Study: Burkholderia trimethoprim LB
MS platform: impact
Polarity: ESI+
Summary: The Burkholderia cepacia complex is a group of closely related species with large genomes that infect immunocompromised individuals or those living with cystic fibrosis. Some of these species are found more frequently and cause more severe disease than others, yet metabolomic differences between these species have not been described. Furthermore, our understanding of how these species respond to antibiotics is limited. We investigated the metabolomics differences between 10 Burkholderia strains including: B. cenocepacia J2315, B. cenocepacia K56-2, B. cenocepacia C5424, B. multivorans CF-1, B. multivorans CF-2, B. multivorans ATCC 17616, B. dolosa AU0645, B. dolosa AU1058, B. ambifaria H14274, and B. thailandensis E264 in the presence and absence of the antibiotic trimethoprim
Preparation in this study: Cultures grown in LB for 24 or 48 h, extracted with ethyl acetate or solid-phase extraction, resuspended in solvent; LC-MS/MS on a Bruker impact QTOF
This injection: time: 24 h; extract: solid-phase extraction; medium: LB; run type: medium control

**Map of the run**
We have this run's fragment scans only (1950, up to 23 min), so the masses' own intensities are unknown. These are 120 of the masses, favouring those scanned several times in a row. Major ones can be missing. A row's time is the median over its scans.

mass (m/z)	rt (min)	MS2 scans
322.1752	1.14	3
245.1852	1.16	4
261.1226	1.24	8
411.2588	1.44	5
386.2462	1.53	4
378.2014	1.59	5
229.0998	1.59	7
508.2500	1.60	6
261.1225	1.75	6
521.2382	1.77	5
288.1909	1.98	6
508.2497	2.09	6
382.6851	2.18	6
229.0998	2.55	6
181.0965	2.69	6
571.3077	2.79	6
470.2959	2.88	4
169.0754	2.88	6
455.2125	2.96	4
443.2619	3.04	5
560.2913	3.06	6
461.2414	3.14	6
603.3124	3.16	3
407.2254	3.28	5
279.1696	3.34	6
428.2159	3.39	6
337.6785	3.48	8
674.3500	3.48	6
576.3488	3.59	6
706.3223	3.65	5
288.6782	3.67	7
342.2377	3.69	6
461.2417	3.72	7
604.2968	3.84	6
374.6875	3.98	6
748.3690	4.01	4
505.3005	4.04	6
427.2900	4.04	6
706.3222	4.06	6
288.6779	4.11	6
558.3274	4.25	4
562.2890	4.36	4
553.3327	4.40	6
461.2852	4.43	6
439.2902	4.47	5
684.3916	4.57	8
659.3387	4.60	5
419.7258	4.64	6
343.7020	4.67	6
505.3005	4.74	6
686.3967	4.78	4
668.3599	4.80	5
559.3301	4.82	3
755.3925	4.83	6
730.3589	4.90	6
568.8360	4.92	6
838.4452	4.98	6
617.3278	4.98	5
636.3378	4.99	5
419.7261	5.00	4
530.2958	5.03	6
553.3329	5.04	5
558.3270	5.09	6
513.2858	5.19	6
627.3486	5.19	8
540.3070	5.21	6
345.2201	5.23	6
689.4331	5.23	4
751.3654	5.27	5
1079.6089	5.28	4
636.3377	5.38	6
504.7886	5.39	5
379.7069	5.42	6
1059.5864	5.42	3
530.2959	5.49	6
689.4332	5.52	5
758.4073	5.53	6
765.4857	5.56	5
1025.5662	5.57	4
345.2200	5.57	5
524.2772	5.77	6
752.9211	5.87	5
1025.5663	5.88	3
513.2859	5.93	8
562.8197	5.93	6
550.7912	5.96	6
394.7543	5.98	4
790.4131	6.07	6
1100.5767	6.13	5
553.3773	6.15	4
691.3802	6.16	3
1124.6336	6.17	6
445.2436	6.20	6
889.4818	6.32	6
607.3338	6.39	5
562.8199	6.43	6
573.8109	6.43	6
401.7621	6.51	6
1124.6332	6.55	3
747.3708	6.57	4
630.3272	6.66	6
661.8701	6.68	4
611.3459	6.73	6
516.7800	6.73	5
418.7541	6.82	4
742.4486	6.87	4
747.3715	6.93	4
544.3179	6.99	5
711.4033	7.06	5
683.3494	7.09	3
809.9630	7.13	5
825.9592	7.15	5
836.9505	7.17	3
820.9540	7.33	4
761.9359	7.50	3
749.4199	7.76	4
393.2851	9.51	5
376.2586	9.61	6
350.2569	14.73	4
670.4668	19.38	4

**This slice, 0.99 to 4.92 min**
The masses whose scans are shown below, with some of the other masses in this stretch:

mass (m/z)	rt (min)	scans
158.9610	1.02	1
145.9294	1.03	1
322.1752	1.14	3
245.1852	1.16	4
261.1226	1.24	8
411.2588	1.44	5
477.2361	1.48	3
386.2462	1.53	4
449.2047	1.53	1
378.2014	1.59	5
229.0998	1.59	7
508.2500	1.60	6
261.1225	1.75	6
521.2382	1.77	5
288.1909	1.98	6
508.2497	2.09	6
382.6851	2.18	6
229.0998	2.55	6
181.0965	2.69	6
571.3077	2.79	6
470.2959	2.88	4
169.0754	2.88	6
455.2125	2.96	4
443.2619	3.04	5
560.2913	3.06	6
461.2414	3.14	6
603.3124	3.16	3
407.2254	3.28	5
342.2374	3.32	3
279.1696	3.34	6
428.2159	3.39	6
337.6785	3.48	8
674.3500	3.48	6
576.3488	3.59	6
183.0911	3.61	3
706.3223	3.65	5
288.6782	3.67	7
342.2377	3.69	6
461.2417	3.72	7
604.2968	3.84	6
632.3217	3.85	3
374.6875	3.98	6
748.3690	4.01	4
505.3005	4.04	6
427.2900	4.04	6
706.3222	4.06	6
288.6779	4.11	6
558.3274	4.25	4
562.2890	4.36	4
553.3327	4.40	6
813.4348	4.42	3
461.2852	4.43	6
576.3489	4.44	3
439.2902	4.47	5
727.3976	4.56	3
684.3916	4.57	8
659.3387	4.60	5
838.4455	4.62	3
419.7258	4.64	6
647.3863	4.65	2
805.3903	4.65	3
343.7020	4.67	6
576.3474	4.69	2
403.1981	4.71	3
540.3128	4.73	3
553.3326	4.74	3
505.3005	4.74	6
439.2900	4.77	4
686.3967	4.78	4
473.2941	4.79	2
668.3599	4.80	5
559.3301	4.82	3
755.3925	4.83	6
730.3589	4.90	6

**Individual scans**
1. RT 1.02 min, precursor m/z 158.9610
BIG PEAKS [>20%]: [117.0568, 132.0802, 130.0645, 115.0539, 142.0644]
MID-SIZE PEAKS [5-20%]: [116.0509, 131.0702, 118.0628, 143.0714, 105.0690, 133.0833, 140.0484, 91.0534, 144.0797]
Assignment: Not annotated.

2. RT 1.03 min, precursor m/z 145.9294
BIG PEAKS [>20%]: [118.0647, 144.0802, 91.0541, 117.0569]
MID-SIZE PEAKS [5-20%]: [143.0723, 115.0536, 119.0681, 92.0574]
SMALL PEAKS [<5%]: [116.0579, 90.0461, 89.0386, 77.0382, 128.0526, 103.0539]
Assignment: Unassigned.

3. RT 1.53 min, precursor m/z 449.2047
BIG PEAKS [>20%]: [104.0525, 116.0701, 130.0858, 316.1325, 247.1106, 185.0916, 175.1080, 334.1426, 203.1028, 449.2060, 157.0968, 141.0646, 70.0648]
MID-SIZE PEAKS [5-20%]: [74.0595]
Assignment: [M+H]+ of C18H32N4O7S; a weak lead is CSCCC(NC(=O)C(NC(=O)C(N)C(C)O)C(C)O)C(=O)N1CCCC1C(=O)O or something close to it. Confidence 0.53. Class: Carboxylic acids and derivatives.
Peak formulas, by exact mass:
449.2060: C18H33N4O7S+ (precursor)
334.1426: C13H24N3O5S+
316.1325: C13H22N3O4S+
247.1106: C10H19N2O3S+
203.1028: C8H15N2O4+
185.0916: C8H13N2O3+
175.1080: C7H15N2O3+
157.0968: C7H13N2O2+
141.0646: C6H9N2O2+
130.0858: C6H12NO2+
116.0701: C5H10NO2+
104.0525: C4H10NS+
74.0595: C3H8NO+
70.0648: C4H8N+

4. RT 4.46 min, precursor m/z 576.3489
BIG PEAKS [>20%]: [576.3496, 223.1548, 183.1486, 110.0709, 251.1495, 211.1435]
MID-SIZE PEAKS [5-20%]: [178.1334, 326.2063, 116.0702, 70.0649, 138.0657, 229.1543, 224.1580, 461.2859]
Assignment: C28H46N7O6+; most likely C28H45N7O6 as [M+H]+. No structure assigned. Confidence 0.99. Class: Polypeptides.
Peak formulas, by exact mass:
576.3496: C28H46N7O6+ (precursor)
461.2859: C23H37N6O4+
326.2063: C16H28N3O4+
251.1495: C12H19N4O2+
223.1548: C11H19N4O+
211.1435: C11H19N2O2+
178.1334: C10H16N3+
138.0657: C6H8N3O+
116.0702: C5H10NO2+
110.0709: C5H8N3+
70.0649: C4H8N+

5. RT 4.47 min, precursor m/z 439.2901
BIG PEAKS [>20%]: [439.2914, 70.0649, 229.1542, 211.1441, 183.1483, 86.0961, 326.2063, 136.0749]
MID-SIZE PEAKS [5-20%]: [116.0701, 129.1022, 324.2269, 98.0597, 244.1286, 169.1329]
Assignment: C22H39N4O5+; most likely C22H38N4O5 as [M+H]+. No structure assigned. Confidence 0.95. Class: Polypeptides.
Peak formulas, by exact mass:
439.2914: C22H39N4O5+ (precursor)
326.2063: C16H28N3O4+
324.2269: C17H30N3O3+
244.1286: C10H18N3O4+
211.1441: C11H19N2O2+
169.1329: C9H17N2O+
136.0749: C8H10NO+
129.1022: C6H13N2O+
116.0701: C5H10NO2+
98.0597: C5H8NO+
86.0961: C5H12N+
70.0649: C4H8N+
Structure candidates for C22H38N4O5 [M+H]+, most likely first:
CC(C)CC(N)C(=O)N1CCCC1C(=O)N1CCCC1C(=O)NC(CC(C)C)C(=O)O, p=0.04
CCC(C)C(NC(=O)C1CCCN1C(=O)C1CCCN1C(=O)C(N)CC(C)C)C(=O)O (in silico), p=0.04
CCC(C)C(N)C(=O)N1CCCC1C(=O)N1CCCC1C(=O)NC(C(=O)O)C(C)CC (in silico), p=0.03
CCC(C)C(N)C(=O)N1CCCC1C(=O)N1CCCC1C(=O)NC(CC(C)C)C(=O)O (in silico), p=0.03
not listed, p=0.86

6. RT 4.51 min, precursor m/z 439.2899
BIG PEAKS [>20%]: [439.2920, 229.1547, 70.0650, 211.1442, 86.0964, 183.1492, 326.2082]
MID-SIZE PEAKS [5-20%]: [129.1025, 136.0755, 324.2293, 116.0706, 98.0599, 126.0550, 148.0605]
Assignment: C22H39N4O5+; most likely C22H38N4O5 as [M+H]+. No structure assigned. Confidence 0.95. Class: Polypeptides.
Peak formulas, by exact mass:
439.2920: C22H39N4O5+ (precursor)
211.1442: C11H19N2O2+
148.0605: C5H10NO4+
136.0755: C8H10NO+
129.1025: C6H13N2O+
126.0550: C6H8NO2+
116.0706: C5H10NO2+
98.0599: C5H8NO+
86.0964: C5H12N+
70.0650: C4H8N+
Structure candidates for C22H38N4O5 [M+H]+, most likely first:
CC(C)CC(N)C(=O)N1CCCC1C(=O)N1CCCC1C(=O)NC(CC(C)C)C(=O)O, p=0.04
CCC(C)C(NC(=O)C1CCCN1C(=O)C1CCCN1C(=O)C(N)CC(C)C)C(=O)O (in silico), p=0.04
CCC(C)C(N)C(=O)N1CCCC1C(=O)N1CCCC1C(=O)NC(C(=O)O)C(C)CC (in silico), p=0.03
CCC(C)C(N)C(=O)N1CCCC1C(=O)N1CCCC1C(=O)NC(CC(C)C)C(=O)O (in silico), p=0.03
not listed, p=0.86

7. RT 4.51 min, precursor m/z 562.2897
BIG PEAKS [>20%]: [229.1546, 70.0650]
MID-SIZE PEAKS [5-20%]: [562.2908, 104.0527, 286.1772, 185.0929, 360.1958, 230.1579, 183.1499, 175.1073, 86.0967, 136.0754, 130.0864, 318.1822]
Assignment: C24H44N5O8S+; most likely C24H43N5O8S as [M+H]+. No structure assigned. Confidence 0.97.
Peak formulas, by exact mass:
562.2908: C24H44N5O8S+ (precursor)
175.1073: C7H15N2O3+
136.0754: C8H10NO+
130.0864: C6H12NO2+
104.0527: C4H10NS+
86.0967: C5H12N+
70.0650: C4H8N+

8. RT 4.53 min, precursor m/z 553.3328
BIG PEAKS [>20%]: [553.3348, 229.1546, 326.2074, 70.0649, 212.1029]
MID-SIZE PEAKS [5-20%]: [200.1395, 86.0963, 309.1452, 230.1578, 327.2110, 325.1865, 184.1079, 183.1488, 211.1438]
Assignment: C26H45N6O7+; most likely C26H44N6O7 as [M+H]+. No structure assigned. Confidence 0.99. Class: Polypeptides.
Peak formulas, by exact mass:
553.3348: C26H45N6O7+ (precursor)
326.2074: C16H28N3O4+
325.1865: C15H25N4O4+
309.1452: C15H21N2O5+
212.1029: C9H14N3O3+
211.1438: C11H19N2O2+
200.1395: C9H18N3O2+
184.1079: C8H14N3O2+
86.0963: C5H12N+
70.0649: C4H8N+

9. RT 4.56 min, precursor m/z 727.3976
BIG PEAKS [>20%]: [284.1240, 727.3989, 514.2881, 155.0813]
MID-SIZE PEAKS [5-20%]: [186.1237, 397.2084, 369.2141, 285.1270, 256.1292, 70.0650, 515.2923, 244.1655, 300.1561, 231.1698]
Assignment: C32H55N8O11+; most likely C32H54N8O11 as [M+H]+. No structure assigned. Confidence 0.91. Class: Carboxylic acids and derivatives.
Peak formulas, by exact mass:
727.3989: C32H55N8O11+ (precursor)
369.2141: C18H25N8O+
244.1655: C11H22N3O3+
231.1698: C11H23N2O3+
186.1237: C8H16N3O2+
155.0813: C7H11N2O2+
70.0650: C4H8N+
Structure candidates for C32H54N8O11 [M+H]+, most likely first:
CCC(C)C(NC(=O)C(CCC(=O)O)NC(=O)CNC(=O)C1CCCN1C(=O)C(NC(=O)C(N)CC(N)=O)C(C)C)C(=O)NC(C(=O)O)C(C)C (in silico), p=0.08
CC(C)CC(NC(=O)C(CCC(=O)O)NC(=O)CNC(=O)C1CCCN1C(=O)C(NC(=O)C(N)CC(N)=O)C(C)C)C(=O)NC(C(=O)O)C(C)C (in silico), p=0.03
not listed, p=0.89

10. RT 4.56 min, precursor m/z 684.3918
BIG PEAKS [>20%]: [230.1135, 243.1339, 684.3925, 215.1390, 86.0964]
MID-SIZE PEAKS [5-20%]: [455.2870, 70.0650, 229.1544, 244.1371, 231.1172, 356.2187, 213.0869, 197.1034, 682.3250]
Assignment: C31H54N7O10+; most likely C31H53N7O10 as [M+H]+. No structure assigned. Confidence 0.94. Class: Carboxylic acids and derivatives.
Peak formulas, by exact mass:
684.3925: C31H54N7O10+ (precursor)
215.1390: C10H19N2O3+
213.0869: C9H13N2O4+
197.1034: C8H13N4O2+
86.0964: C5H12N+
70.0650: C4H8N+

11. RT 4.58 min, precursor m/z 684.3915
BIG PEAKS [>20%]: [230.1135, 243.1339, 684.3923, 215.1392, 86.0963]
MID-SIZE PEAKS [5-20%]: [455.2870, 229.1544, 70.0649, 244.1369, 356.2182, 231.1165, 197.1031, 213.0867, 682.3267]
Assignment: C31H54N7O10+; most likely C31H53N7O10 as [M+H]+. No structure assigned. Confidence 0.94. Class: Carboxylic acids and derivatives.
Peak formulas, by exact mass:
684.3923: C31H54N7O10+ (precursor)
215.1392: C10H19N2O3+
213.0867: C9H13N2O4+
197.1031: C8H13N4O2+
86.0963: C5H12N+
70.0649: C4H8N+

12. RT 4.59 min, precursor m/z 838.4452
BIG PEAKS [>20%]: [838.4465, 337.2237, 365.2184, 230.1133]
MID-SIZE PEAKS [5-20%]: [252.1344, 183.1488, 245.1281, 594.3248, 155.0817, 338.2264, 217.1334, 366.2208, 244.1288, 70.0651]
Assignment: C41H60N9O10+; most likely C41H59N9O10 as [M+H]+. No structure assigned. Confidence 0.90. Class: Peptidomimetics.
Peak formulas, by exact mass:
838.4465: C41H60N9O10+ (precursor)
337.2237: C17H29N4O3+
252.1344: C12H18N3O3+
245.1281: C14H17N2O2+
244.1288: C10H18N3O4+
230.1133: C9H16N3O4+
217.1334: C13H17N2O+
155.0817: C7H11N2O2+
70.0651: C4H8N+
Structure candidates for C41H59N9O10 [M+H]+, most likely first:
CCC(C)C(NC(=O)C1CCCN1C(=O)CNC(=O)C1CCCN1C(=O)C(Cc1ccccc1)NC(=O)C1CCCN1)C(=O)N1CCCC1C(=O)NC(CC(N)=O)C(=O)O, p=0.43
CC(C)CC(NC(=O)C1CCCN1C(=O)CNC(=O)C1CCCN1C(=O)C(Cc1ccccc1)NC(=O)C1CCCN1)C(=O)N1CCCC1C(=O)NC(CC(N)=O)C(=O)O (in silico), p=0.03
not listed, p=0.54

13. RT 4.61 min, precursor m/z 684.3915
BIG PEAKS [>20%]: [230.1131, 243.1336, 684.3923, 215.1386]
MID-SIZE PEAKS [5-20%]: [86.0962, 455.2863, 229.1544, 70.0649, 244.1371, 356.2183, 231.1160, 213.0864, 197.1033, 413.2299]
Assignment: C31H54N7O10+; most likely C31H53N7O10 as [M+H]+. No structure assigned. Confidence 0.94. Class: Carboxylic acids and derivatives.
Peak formulas, by exact mass:
684.3923: C31H54N7O10+ (precursor)
455.2863: C22H39N4O6+
243.1336: C11H19N2O4+
230.1131: C9H16N3O4+
215.1386: C10H19N2O3+
213.0864: C9H13N2O4+
197.1033: C8H13N4O2+
86.0962: C5H12N+
70.0649: C4H8N+

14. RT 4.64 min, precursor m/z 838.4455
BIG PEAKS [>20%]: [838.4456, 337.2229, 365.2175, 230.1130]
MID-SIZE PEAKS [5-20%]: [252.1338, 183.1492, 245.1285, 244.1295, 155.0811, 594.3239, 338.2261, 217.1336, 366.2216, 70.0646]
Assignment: C41H60N9O10+; most likely C41H59N9O10 as [M+H]+. No structure assigned. Confidence 0.90. Class: Peptidomimetics.
Peak formulas, by exact mass:
838.4456: C41H60N9O10+ (precursor)
337.2229: C17H29N4O3+
252.1338: C12H18N3O3+
245.1285: C14H17N2O2+
230.1130: C9H16N3O4+
217.1336: C13H17N2O+
155.0811: C7H11N2O2+
70.0646: C4H8N+
Structure candidates for C41H59N9O10 [M+H]+, most likely first:
CCC(C)C(NC(=O)C1CCCN1C(=O)CNC(=O)C1CCCN1C(=O)C(Cc1ccccc1)NC(=O)C1CCCN1)C(=O)N1CCCC1C(=O)NC(CC(N)=O)C(=O)O, p=0.43
CC(C)CC(NC(=O)C1CCCN1C(=O)CNC(=O)C1CCCN1C(=O)C(Cc1ccccc1)NC(=O)C1CCCN1)C(=O)N1CCCC1C(=O)NC(CC(N)=O)C(=O)O (in silico), p=0.03
not listed, p=0.54

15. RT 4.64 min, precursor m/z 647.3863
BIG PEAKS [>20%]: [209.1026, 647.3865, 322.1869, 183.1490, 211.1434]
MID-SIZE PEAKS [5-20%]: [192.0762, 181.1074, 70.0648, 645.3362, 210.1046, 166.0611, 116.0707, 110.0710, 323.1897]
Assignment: C31H51N8O7+; most likely C31H50N8O7 as [M+H]+. No structure assigned. Confidence 0.95. Class: Polypeptides.
Peak formulas, by exact mass:
647.3865: C31H51N8O7+ (precursor)
322.1869: C15H24N5O3+
211.1434: C11H19N2O2+
209.1026: C9H13N4O2+
192.0762: C9H10N3O2+
166.0611: C7H8N3O2+
116.0707: C5H10NO2+
110.0710: C5H8N3+
70.0648: C4H8N+

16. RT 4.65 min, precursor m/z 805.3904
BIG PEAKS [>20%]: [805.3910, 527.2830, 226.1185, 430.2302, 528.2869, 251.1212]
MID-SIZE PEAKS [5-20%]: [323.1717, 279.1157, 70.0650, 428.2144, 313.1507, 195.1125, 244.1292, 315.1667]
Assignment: C37H57N8O10S+; most likely C37H56N8O10S as [M+H]+. No structure assigned. Confidence 0.90.
Peak formulas, by exact mass:
805.3910: C37H57N8O10S+ (precursor)
226.1185: C10H16N3O3+
70.0650: C4H8N+
Structure candidates for C37H56N8O10S [M+H]+, most likely first:
CSCCC(N)C(=O)NC(Cc1ccccc1)C(=O)N1CCCC1C(=O)N1CCCC1C(=O)NC(CCC(N)=O)C(=O)NC(CO)C(=O)NC(C(=O)O)C(C)C (in silico), p=0.19
not listed, p=0.81

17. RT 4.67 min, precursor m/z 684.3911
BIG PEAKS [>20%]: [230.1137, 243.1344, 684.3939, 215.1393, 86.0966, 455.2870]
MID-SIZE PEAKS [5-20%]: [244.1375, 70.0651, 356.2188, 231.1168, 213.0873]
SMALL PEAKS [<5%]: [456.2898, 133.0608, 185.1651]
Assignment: C31H54N7O10+; most likely C31H53N7O10 as [M+H]+. No structure assigned. Confidence 0.96.
Peak formulas, by exact mass:
684.3939: C31H54N7O10+ (precursor)
215.1393: C10H19N2O3+
185.1651: C10H21N2O+
133.0608: C4H9N2O3+
86.0966: C5H12N+
70.0651: C4H8N+

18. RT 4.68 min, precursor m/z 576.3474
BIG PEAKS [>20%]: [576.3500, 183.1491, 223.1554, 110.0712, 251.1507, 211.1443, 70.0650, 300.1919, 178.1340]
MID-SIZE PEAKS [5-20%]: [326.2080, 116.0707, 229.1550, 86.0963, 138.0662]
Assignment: C28H46N7O6+; most likely C28H45N7O6 as [M+H]+. No structure assigned. Confidence 0.98. Class: Polypeptides.
Peak formulas, by exact mass:
576.3500: C28H46N7O6+ (precursor)
223.1554: C11H19N4O+
211.1443: C11H19N2O2+
178.1340: C10H16N3+
138.0662: C6H8N3O+
116.0707: C5H10NO2+
110.0712: C5H8N3+
86.0963: C5H12N+
70.0650: C4H8N+

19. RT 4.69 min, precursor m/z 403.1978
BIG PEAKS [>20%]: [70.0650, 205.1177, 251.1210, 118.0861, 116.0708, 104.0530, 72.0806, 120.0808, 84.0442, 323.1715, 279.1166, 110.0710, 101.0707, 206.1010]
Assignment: By mass alone: 118.0861 C5H12NO2+, 116.0708 C5H10NO2+, 110.0710 C5H8N3+, 101.0707 C4H9N2O+, 84.0442 C4H6NO+, 72.0806 C4H10N+, 70.0650 C4H8N+. Possible markers: 110.0710 (histidine immonium), 84.0442 (glutamate or glutamine fragment), 70.0650 (proline immonium).

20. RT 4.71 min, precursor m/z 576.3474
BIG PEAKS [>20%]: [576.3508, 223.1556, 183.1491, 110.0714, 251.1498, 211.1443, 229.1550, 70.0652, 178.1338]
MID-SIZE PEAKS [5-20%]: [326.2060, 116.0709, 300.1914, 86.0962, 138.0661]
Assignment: C28H46N7O6+; most likely C28H45N7O6 as [M+H]+. No structure assigned. Confidence 0.97.
Peak formulas, by exact mass:
576.3508: C28H46N7O6+ (precursor)
326.2060: C16H28N3O4+
251.1498: C12H19N4O2+
223.1556: C11H19N4O+
211.1443: C11H19N2O2+
178.1338: C10H16N3+
138.0661: C6H8N3O+
116.0709: C5H10NO2+
110.0714: C5H8N3+
86.0962: C5H12N+
70.0652: C4H8N+

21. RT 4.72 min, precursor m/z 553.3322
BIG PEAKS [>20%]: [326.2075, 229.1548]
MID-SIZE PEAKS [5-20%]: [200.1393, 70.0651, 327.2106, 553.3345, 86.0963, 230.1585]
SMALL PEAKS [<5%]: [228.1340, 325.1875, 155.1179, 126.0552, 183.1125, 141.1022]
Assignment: [M+H]+ of C26H44N6O7; a weak lead is CCC(C)C(NC(=O)C(N)CC(N)=O)C(=O)N1CCCC1C(=O)N1CCCC1C(=O)NC(CC(C)C)C(=O)O or something close to it. Confidence 0.53. Class: Polypeptides.
Peak formulas, by exact mass:
553.3345: C26H45N6O7+ (precursor)
326.2075: C16H28N3O4+
228.1340: C10H18N3O3+
200.1393: C9H18N3O2+
155.1179: C8H15N2O+
86.0963: C5H12N+
70.0651: C4H8N+

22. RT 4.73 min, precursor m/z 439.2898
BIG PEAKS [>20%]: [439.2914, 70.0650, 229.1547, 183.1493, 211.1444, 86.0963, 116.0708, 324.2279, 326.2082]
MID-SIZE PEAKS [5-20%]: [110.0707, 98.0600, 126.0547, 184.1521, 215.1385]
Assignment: C22H39N4O5+; most likely C22H38N4O5 as [M+H]+. No structure assigned. Confidence 0.96. Class: Polypeptides.
Peak formulas, by exact mass:
439.2914: C22H39N4O5+ (precursor)
324.2279: C17H30N3O3+
215.1385: C10H19N2O3+
211.1444: C11H19N2O2+
126.0547: C6H8NO2+
116.0708: C5H10NO2+
110.0707: C5H8N3+
98.0600: C5H8NO+
86.0963: C5H12N+
70.0650: C4H8N+
Structure candidates for C22H38N4O5 [M+H]+, most likely first:
CC(C)CC(N)C(=O)N1CCCC1C(=O)N1CCCC1C(=O)NC(CC(C)C)C(=O)O, p=0.04
CCC(C)C(NC(=O)C1CCCN1C(=O)C1CCCN1C(=O)C(N)CC(C)C)C(=O)O (in silico), p=0.04
CCC(C)C(N)C(=O)N1CCCC1C(=O)N1CCCC1C(=O)NC(C(=O)O)C(C)CC (in silico), p=0.03
CCC(C)C(N)C(=O)N1CCCC1C(=O)N1CCCC1C(=O)NC(CC(C)C)C(=O)O (in silico), p=0.03
not listed, p=0.86

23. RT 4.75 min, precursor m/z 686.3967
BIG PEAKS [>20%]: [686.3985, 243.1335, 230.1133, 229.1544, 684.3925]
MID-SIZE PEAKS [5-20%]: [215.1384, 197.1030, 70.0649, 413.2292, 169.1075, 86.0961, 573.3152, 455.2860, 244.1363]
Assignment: C33H52N9O7+; most likely C33H51N9O7 as [M+H]+. No structure assigned. Confidence 0.89.
Peak formulas, by exact mass:
413.2292: C21H29N6O3+
243.1335: C11H19N2O4+
230.1133: C9H16N3O4+
215.1384: C10H19N2O3+
197.1030: C8H13N4O2+
169.1075: C7H13N4O+
86.0961: C5H12N+
70.0649: C4H8N+
Structure candidates for C33H51N9O7 [M+H]+, most likely first:
CCC(C)C(NC(=O)C1CCCN1C(=O)C(Cc1ccccc1)NC(=O)C1CCCN1C(=O)CNC(=O)C(N)CCCNC(=N)N)C(=O)O, p=0.47
not listed, p=0.53

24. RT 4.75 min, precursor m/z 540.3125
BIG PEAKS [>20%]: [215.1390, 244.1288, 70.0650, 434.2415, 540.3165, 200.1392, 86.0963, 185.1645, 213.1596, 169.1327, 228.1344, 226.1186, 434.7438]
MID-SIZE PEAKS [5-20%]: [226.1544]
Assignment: By mass alone: 86.0963 C5H12N+, 70.0650 C4H8N+. Possible markers: 86.0963 (leucine or isoleucine immonium), 70.0650 (proline immonium).

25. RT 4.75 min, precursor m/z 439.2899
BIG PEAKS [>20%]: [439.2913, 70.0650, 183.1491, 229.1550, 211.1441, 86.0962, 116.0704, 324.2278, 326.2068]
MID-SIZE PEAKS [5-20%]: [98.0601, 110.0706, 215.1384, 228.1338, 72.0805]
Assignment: C22H39N4O5+; most likely C22H38N4O5 as [M+H]+. No structure assigned. Confidence 0.95. Class: Polypeptides.
Peak formulas, by exact mass:
439.2913: C22H39N4O5+ (precursor)
326.2068: C16H28N3O4+
324.2278: C17H30N3O3+
228.1338: C10H18N3O3+
215.1384: C10H19N2O3+
211.1441: C11H19N2O2+
116.0704: C5H10NO2+
110.0706: C5H8N3+
98.0601: C5H8NO+
86.0962: C5H12N+
72.0805: C4H10N+
70.0650: C4H8N+
Structure candidates for C22H38N4O5 [M+H]+, most likely first:
CC(C)CC(N)C(=O)N1CCCC1C(=O)N1CCCC1C(=O)NC(CC(C)C)C(=O)O, p=0.04
CCC(C)C(NC(=O)C1CCCN1C(=O)C1CCCN1C(=O)C(N)CC(C)C)C(=O)O (in silico), p=0.04
CCC(C)C(N)C(=O)N1CCCC1C(=O)N1CCCC1C(=O)NC(C(=O)O)C(C)CC (in silico), p=0.03
CCC(C)C(N)C(=O)N1CCCC1C(=O)N1CCCC1C(=O)NC(CC(C)C)C(=O)O (in silico), p=0.03
not listed, p=0.86

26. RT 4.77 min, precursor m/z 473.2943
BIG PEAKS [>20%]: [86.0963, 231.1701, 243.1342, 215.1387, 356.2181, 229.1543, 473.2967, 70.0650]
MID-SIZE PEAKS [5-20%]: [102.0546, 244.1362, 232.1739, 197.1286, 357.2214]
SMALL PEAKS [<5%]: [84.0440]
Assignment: C22H41N4O7+; most likely C22H40N4O7 as [M+H]+. No structure assigned. Confidence 0.73.
Peak formulas, by exact mass:
473.2967: C22H41N4O7+ (precursor)
356.2181: C17H30N3O5+
243.1342: C11H19N2O4+
231.1701: C11H23N2O3+
215.1387: C10H19N2O3+
197.1286: C10H17N2O2+
102.0546: C4H8NO2+
86.0963: C5H12N+
84.0440: C4H6NO+
70.0650: C4H8N+

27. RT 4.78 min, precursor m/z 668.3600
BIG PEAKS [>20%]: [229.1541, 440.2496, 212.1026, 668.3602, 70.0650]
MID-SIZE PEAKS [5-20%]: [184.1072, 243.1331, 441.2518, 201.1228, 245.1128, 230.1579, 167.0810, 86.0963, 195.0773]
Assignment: C30H50N7O10+; most likely C30H49N7O10 as [M+H]+. No structure assigned. Confidence 0.96.
Peak formulas, by exact mass:
668.3602: C30H50N7O10+ (precursor)
245.1128: C10H17N2O5+
243.1331: C11H19N2O4+
212.1026: C9H14N3O3+
201.1228: C9H17N2O3+
184.1072: C8H14N3O2+
167.0810: C8H11N2O2+
86.0963: C5H12N+
70.0650: C4H8N+

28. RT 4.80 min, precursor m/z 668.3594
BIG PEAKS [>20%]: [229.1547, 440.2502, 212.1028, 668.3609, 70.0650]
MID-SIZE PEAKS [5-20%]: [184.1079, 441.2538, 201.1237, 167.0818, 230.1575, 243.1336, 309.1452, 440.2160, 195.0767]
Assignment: C30H50N7O10+; most likely C30H49N7O10 as [M+H]+. No structure assigned. Confidence 0.97. Class: Peptidomimetics.
Peak formulas, by exact mass:
668.3609: C30H50N7O10+ (precursor)
440.2502: C20H34N5O6+
309.1452: C16H17N6O+
243.1336: C11H19N2O4+
212.1028: C9H14N3O3+
201.1237: C9H17N2O3+
195.0767: C9H11N2O3+
184.1079: C8H14N3O2+
167.0818: C8H11N2O2+
70.0650: C4H8N+

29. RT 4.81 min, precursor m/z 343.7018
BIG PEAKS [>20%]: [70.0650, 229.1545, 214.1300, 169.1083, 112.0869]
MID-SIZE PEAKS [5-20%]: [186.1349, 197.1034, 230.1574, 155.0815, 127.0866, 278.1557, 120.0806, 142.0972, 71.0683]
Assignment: By mass alone: 142.0972 C6H12N3O+, 127.0866 C6H11N2O+, 112.0869 C5H10N3+, 70.0650 C4H8N+. Possible markers: 70.0650 (proline immonium).

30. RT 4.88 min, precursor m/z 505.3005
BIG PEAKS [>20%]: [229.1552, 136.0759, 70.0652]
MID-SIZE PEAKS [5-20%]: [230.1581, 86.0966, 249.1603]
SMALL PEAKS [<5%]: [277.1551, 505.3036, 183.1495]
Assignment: [M+H]+ of C26H40N4O6; a weak lead is CCC(C)C(NC(=O)C1CCCN1C(=O)C(NC(=O)C(N)Cc1ccc(O)cc1)C(C)CC)C(=O)O or something close to it. Confidence 0.53.
Peak formulas, by exact mass:
505.3036: C26H41N4O6+ (precursor)
249.1603: C14H21N2O2+
136.0759: C8H10NO+
86.0966: C5H12N+
70.0652: C4H8N+

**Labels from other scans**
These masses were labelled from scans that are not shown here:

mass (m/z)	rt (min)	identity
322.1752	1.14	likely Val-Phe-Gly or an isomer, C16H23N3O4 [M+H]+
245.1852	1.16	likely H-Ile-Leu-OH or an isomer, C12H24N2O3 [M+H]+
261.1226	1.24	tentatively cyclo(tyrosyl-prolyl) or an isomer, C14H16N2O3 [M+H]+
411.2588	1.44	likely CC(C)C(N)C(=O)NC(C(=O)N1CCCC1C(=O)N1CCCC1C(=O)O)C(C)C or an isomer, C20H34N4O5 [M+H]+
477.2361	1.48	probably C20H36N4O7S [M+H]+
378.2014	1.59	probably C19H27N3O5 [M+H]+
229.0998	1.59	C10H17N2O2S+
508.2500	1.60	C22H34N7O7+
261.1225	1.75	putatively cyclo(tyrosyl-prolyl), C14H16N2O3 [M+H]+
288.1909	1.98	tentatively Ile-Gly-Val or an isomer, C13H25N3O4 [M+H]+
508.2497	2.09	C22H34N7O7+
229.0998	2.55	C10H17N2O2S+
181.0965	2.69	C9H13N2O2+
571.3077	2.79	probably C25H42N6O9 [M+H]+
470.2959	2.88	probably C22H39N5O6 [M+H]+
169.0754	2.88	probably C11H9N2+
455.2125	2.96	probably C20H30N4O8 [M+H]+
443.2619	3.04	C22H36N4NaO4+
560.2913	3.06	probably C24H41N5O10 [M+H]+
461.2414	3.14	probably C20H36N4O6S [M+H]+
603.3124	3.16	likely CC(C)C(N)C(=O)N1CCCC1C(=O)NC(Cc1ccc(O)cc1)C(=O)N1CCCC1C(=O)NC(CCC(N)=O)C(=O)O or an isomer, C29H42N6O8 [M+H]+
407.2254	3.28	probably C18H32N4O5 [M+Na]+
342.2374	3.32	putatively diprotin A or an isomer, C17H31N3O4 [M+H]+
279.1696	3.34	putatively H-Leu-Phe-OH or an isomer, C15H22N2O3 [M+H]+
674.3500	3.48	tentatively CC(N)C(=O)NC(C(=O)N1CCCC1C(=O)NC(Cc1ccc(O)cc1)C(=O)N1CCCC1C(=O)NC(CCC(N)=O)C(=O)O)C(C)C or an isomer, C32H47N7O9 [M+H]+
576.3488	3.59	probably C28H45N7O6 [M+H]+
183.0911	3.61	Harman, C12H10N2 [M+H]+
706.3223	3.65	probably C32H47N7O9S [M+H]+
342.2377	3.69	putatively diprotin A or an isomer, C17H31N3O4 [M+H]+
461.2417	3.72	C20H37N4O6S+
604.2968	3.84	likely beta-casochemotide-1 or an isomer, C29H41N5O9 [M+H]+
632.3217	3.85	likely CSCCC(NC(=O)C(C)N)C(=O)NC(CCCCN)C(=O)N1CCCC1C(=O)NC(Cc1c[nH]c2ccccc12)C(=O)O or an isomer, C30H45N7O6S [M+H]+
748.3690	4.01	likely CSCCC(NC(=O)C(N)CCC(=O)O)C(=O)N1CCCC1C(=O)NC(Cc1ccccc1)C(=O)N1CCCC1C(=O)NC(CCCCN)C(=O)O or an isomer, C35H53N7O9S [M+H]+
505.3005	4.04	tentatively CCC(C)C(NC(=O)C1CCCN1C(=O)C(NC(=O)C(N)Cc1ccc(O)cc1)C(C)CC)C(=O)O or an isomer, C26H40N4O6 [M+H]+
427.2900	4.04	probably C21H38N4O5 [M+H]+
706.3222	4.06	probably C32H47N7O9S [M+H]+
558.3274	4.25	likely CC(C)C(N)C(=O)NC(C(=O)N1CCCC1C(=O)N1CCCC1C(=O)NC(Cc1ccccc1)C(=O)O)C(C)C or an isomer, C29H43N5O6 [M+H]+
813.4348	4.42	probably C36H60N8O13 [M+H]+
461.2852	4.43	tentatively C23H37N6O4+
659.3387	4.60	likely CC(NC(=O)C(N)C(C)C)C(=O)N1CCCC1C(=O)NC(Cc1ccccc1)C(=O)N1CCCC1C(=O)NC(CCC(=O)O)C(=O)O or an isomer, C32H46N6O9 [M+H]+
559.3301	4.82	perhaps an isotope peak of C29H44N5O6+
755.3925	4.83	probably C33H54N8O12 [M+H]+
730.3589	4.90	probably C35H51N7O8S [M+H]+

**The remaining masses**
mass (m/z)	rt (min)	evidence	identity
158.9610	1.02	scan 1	unassigned
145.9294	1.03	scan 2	unassigned
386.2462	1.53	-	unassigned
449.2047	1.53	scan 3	tentatively CSCCC(NC(=O)C(NC(=O)C(N)C(C)O)C(C)O)C(=O)N1CCCC1C(=O)O or an isomer, C18H32N4O7S [M+H]+
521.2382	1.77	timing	probably [2M+H]+ of the molecule that gives 261.1225 (putatively cyclo(tyrosyl-prolyl))
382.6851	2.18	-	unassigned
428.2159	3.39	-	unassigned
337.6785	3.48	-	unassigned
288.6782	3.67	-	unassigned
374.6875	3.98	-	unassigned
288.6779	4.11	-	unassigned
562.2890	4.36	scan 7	probably C24H43N5O8S [M+H]+
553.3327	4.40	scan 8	probably C26H44N6O7 [M+H]+
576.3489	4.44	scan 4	probably C28H45N7O6 [M+H]+
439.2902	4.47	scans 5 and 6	probably C22H38N4O5 [M+H]+
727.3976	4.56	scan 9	probably C32H54N8O11 [M+H]+
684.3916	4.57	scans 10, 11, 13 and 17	probably C31H53N7O10 [M+H]+
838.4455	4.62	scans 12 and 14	probably C41H59N9O10 [M+H]+
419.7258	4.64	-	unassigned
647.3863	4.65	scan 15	probably C31H50N8O7 [M+H]+
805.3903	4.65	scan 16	probably C37H56N8O10S [M+H]+
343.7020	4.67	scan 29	unassigned
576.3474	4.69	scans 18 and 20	probably C28H45N7O6 [M+H]+
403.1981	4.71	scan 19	unassigned
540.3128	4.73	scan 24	unassigned
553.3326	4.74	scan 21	tentatively CCC(C)C(NC(=O)C(N)CC(N)=O)C(=O)N1CCCC1C(=O)N1CCCC1C(=O)NC(CC(C)C)C(=O)O or an isomer, C26H44N6O7 [M+H]+
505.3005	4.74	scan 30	tentatively CCC(C)C(NC(=O)C1CCCN1C(=O)C(NC(=O)C(N)Cc1ccc(O)cc1)C(C)CC)C(=O)O or an isomer, C26H40N4O6 [M+H]+
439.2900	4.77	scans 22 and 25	probably C22H38N4O5 [M+H]+
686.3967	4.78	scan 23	probably C33H51N9O7 [M+H]+
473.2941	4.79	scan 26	probably C22H40N4O7 [M+H]+
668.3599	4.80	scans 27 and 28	probably C30H49N7O10 [M+H]+

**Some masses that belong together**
- At 1.75 min, 2 masses probably come from one molecule, putatively cyclo(tyrosyl-prolyl) (C14H16N2O3): 261.1225 [M+H]+ and 521.2382 [2M+H]+.